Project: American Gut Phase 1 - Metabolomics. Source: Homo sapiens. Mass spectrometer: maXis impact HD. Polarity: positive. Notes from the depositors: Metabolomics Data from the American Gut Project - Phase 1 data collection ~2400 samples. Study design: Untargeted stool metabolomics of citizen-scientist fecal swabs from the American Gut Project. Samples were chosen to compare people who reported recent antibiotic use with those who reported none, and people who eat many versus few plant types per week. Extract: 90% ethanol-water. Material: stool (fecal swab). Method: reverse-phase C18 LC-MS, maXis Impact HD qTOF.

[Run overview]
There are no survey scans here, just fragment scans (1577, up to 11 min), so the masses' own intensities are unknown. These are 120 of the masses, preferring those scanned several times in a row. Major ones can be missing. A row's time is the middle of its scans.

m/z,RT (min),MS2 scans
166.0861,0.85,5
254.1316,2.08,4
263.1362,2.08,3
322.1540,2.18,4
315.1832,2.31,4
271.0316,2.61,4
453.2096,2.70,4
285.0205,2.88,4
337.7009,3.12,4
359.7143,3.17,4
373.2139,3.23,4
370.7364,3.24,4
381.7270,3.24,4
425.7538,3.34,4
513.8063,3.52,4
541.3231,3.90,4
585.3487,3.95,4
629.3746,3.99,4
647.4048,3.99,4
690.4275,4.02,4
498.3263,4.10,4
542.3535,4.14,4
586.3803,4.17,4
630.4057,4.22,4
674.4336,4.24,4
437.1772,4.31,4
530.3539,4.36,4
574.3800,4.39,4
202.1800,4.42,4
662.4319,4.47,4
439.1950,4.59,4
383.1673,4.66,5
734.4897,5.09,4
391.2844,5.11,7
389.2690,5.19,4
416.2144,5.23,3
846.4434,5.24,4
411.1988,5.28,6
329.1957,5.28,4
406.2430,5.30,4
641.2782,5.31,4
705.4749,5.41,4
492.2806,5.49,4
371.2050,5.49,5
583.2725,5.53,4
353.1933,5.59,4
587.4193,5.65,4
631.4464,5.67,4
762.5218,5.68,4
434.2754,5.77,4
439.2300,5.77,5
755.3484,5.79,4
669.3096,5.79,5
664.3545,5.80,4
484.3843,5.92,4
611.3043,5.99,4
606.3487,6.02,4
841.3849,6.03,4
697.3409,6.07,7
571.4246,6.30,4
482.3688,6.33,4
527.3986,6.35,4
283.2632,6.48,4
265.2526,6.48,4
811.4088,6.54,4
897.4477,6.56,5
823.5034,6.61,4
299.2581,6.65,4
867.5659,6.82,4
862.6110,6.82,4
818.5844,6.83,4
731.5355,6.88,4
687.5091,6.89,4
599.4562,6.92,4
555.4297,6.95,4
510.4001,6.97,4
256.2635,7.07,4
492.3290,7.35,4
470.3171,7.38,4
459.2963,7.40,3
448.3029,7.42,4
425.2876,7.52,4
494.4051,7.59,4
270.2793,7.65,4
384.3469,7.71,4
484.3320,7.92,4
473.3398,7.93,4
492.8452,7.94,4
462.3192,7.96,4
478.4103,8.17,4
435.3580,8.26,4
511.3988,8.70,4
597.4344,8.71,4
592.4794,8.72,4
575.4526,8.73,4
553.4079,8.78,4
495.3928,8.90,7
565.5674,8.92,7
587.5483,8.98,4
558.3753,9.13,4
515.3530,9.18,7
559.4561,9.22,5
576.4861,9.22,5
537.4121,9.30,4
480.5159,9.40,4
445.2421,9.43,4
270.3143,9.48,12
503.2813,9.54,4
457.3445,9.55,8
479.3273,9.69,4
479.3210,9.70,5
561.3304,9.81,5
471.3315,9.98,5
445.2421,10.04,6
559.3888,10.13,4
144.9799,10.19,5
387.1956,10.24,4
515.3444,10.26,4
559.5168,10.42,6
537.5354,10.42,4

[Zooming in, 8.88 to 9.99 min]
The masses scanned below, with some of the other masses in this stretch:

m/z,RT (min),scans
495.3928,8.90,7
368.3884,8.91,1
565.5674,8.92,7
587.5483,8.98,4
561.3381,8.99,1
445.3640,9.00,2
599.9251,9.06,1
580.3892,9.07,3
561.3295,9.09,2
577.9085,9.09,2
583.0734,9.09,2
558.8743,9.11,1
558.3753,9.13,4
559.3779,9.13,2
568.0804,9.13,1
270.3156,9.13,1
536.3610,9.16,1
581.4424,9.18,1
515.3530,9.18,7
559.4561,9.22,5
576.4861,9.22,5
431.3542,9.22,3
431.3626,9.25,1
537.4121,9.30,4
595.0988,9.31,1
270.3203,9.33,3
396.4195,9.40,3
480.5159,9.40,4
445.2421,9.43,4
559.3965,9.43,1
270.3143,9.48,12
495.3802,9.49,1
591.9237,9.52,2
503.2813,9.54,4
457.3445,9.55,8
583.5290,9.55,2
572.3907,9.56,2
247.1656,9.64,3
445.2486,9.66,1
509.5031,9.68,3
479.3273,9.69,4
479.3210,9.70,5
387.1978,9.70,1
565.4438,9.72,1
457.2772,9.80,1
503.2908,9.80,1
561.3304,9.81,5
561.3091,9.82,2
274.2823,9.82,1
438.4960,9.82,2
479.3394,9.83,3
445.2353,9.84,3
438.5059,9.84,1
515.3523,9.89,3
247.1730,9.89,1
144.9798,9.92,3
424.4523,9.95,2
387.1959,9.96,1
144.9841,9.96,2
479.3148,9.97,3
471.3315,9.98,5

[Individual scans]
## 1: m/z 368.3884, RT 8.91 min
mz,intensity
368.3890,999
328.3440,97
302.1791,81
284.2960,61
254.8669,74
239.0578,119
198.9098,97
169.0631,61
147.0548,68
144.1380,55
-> Best ion formula, uncertain: C24H50NO+. A better scan would help confirm this.

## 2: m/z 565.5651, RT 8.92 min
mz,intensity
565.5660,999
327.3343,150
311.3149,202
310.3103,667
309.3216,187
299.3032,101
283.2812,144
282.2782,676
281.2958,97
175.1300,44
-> C36H73N2O2+; most likely C36H72N2O2 as [M+H]+. No structure assigned. A better scan would help confirm this. Estimated probability 0.75.
Structure candidates for C36H72N2O2 [M+H]+, most likely first: 23% N-[2-(hexadecanoylamino)ethyl]octadecanamide, CCCCCCCCCCCCCCCCCC(=O)NCCNC(=O)CCCCCCCCCCCCCCC | 8% N-[4-(hexadecanoylamino)butyl]hexadecanamide, CCCCCCCCCCCCCCCC(=O)NCCCCNC(=O)CCCCCCCCCCCCCCC | 69% other

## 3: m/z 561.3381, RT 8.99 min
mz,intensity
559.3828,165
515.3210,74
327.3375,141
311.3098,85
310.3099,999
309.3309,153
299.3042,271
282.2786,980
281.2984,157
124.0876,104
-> Ranked ion formulas (unconfirmed): C27H49N2O10+ 0.18. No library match.

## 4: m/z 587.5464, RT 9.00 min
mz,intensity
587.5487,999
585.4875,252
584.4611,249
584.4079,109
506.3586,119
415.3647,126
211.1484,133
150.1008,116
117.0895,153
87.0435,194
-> Comes out with scan 2, and the two masses fit one molecule, C36H72N2O2, as [M+H]+ there and [M+Na]+ here. The ion is then C36H72N2NaO2+.

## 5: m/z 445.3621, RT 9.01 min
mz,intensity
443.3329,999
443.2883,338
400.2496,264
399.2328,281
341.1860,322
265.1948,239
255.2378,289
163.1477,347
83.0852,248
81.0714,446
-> By mass alone: 163.1477 C12H19+, 83.0852 C6H11+. Formula: undetermined. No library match.

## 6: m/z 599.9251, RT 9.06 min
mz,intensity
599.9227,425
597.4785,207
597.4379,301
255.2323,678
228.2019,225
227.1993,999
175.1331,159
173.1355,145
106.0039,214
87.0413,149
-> Formula: undetermined. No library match.

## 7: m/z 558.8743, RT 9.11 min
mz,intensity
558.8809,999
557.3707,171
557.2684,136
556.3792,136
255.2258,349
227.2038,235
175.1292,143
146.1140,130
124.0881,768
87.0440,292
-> By mass alone: 87.0440 C4H7O2+. Formula: undetermined. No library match.

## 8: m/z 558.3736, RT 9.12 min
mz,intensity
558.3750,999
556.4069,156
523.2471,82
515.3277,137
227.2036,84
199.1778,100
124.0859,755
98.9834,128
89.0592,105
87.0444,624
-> By mass alone: 124.0859 C6H10N3+, 89.0592 C4H9O2+, 87.0444 C4H7O2+. Formula: undetermined. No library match.

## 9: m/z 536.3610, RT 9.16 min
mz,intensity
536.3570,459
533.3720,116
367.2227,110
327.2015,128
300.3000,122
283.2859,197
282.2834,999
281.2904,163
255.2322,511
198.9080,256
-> Formula: undetermined. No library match.

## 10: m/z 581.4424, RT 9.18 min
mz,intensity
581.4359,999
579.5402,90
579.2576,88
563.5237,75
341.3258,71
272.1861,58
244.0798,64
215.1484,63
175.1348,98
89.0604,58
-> Best ion formula, uncertain: C32H62NaO7+. Another ion of the same compound would help confirm this.

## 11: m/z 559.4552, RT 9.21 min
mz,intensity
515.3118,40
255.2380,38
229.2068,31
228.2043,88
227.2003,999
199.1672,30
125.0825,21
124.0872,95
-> [M+H]+ of C32H62O7; a weak lead is CCCCCCCCCCCC(=O)OCCOCCOCCOCCOC(=O)CCCCCCCCCCC or something close to it. Estimated probability 0.67.

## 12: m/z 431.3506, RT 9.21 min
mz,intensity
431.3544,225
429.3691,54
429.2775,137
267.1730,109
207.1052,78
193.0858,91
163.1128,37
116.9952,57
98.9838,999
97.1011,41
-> Best ion formula, uncertain: C28H47O3+. A better scan would help confirm this. Much of the strong signal is not assigned to this ion.

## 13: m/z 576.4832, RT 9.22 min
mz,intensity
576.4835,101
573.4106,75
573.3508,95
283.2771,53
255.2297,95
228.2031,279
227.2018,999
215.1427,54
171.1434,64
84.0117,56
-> Comes out with scan 11, and together they fit one molecule, C32H62O7, as [M+H]+ there and [M+NH4]+ here. So this ion is probably C32H66NO7+.

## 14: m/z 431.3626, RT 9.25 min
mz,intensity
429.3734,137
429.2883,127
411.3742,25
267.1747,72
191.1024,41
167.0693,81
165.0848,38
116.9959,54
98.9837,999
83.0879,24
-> Best ion formula, uncertain: C30H48Na+. Another ion of the same compound would help confirm this. Much of the strong signal is not assigned to this ion.

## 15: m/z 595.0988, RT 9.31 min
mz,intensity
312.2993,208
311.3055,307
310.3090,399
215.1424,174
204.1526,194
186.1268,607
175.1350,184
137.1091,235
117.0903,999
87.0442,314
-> By mass alone: 87.0442 C4H7O2+. Formula: undetermined. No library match.

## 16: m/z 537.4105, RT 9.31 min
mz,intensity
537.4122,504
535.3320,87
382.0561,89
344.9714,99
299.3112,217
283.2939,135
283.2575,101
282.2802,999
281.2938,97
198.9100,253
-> Best ion formula, uncertain: C30H58NaO6+. Another ion of the same compound would help confirm this. Much of the strong signal is not assigned to this ion.

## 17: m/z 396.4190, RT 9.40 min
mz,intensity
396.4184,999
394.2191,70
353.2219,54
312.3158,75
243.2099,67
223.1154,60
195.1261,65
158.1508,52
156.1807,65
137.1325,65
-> Best ion formula, uncertain: C26H54NO+. A better scan would help confirm this.

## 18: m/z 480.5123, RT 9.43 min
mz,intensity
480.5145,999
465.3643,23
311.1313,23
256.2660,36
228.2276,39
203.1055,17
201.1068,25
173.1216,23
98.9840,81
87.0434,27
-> Best ion formula, uncertain: C32H66NO+. A better scan would help confirm this.

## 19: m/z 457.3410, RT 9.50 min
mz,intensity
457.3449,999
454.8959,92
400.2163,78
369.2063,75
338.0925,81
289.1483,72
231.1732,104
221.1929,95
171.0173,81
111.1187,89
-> Best ion formula, uncertain: C28H45N2O3+. A better scan would help confirm this.

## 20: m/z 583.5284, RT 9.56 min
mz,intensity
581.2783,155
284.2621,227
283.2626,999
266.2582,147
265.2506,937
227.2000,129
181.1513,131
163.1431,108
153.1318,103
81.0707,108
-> C36H71O5+; most likely C36H70O5 as [M+H]+. No structure assigned. Estimated probability 0.83.
Structure candidates for C36H70O5 [M+H]+, most likely first: 29% 12-(12-hydroxyoctadecanoyloxy)octadecanoic acid, CCCCCCC(O)CCCCCCCCCCC(=O)OC(CCCCCC)CCCCCCCCCCC(=O)O | 13% 12-(7-hydroxyoctadecanoyloxy)octadecanoic acid, CCCCCCCCCCCC(O)CCCCCC(=O)OC(CCCCCC)CCCCCCCCCCC(=O)O | 58% other

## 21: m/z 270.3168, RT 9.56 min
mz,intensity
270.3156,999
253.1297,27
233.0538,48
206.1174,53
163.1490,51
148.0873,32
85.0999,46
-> Best ion formula, uncertain: C18H40N+. A better scan would help confirm this.

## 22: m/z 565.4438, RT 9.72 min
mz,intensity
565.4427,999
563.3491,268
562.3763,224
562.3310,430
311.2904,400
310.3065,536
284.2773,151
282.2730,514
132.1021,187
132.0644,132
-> Best ion formula, uncertain: C32H62NaO6+. Another ion of the same compound would help confirm this.

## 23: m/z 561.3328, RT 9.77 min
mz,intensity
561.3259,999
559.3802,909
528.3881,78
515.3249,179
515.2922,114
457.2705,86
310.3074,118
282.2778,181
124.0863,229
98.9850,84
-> Losses from the precursor: CH2O2 to 515.3249, C2H6O to 515.2922. By mass alone: 124.0863 C6H10N3+. Formula: undetermined. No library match.

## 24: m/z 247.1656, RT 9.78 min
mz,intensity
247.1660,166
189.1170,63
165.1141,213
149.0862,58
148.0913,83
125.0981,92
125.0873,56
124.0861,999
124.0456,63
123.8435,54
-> Best ion formula, uncertain: C12H19N6+. A better scan would help confirm this. Estimated probability 0.89.

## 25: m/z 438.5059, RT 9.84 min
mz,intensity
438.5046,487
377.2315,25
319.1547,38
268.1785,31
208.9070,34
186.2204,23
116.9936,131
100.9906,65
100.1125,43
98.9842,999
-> Reads as inorganic or metal-containing ion. Estimated probability 0.80.

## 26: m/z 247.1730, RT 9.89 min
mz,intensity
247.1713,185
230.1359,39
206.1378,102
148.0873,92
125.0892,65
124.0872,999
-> Possibly a dimer of the ion at 124.0872. Ranked ion formulas (unconfirmed): C13H27O2S+ 0.08. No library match.

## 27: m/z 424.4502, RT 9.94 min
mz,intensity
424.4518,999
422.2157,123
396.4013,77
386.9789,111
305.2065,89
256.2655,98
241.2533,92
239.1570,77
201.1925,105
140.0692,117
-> Best ion formula, uncertain: C28H58NO+. A better scan would help confirm this.

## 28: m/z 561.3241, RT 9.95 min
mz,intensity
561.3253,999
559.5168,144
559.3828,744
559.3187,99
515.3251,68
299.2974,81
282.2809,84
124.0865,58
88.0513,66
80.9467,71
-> Formula: undetermined. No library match.

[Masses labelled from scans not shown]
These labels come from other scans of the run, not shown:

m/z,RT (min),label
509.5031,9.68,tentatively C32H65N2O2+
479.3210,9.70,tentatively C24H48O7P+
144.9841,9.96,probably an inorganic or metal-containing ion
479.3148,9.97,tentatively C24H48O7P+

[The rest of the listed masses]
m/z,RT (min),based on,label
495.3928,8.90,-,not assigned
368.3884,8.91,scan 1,tentatively C24H50NO+
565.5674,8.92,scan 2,probably C36H72N2O2 [M+H]+
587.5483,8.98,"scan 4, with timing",probably [M+Na]+ of the molecule that gives 565.5674 (C36H72N2O2)
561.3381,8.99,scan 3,not assigned
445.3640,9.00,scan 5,not assigned
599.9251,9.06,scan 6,not assigned
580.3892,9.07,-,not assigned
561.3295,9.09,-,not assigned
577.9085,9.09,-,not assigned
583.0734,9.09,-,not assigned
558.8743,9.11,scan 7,not assigned
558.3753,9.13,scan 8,not assigned
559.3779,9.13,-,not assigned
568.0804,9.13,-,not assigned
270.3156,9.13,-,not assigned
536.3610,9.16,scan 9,not assigned
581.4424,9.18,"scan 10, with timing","probably [M+Na]+ of the molecule that gives 559.4561 (C32H62O7), usually a lab contaminant"
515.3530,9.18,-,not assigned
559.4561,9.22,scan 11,"tentatively CCCCCCCCCCCC(=O)OCCOCCOCCOCCOC(=O)CCCCCCCCCCC or an isomer, C32H62O7 [M+H]+, usually a lab contaminant"
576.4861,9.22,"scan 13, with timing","probably [M+NH4]+ of the molecule that gives 559.4561 (C32H62O7), usually a lab contaminant"
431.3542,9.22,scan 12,tentatively C28H47O3+ (the spectrum may be mixed)
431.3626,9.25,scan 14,tentatively C30H48Na+ (the spectrum may be mixed)
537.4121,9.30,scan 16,tentatively C30H58NaO6+ (the spectrum may be mixed)
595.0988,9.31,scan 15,not assigned
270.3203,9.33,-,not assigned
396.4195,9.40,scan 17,tentatively C26H54NO+
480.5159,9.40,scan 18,tentatively C32H66NO+
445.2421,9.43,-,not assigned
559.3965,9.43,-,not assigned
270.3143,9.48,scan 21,tentatively C18H40N+
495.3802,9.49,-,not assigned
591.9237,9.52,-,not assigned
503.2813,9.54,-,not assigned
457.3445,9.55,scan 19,tentatively C28H45N2O3+
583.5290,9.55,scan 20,probably C36H70O5 [M+H]+
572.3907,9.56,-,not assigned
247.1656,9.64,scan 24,tentatively C12H19N6+
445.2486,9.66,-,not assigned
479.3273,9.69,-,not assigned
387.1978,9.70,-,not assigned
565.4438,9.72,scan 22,tentatively C32H62NaO6+
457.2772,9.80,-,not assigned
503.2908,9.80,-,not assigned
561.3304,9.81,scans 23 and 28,not assigned
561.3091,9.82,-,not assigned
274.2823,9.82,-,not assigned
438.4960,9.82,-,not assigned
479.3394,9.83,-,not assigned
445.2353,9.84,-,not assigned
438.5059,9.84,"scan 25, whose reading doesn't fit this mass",not assigned
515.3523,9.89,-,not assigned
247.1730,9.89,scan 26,not assigned
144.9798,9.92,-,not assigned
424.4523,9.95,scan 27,tentatively C28H58NO+
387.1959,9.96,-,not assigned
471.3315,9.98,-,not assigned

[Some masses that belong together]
- At 8.92 min, 2 masses probably come from one molecule, C36H72N2O2: 565.5674 [M+H]+ and 587.5483 [M+Na]+.
- At 9.22 min, 3 masses probably come from one molecule, tentatively CCCCCCCCCCCC(=O)OCCOCCOCCOCCOC(=O)CCCCCCCCCCC or an isomer (C32H62O7), usually a lab contaminant: 559.4561 [M+H]+, 581.4424 [M+Na]+ and 576.4861 [M+NH4]+.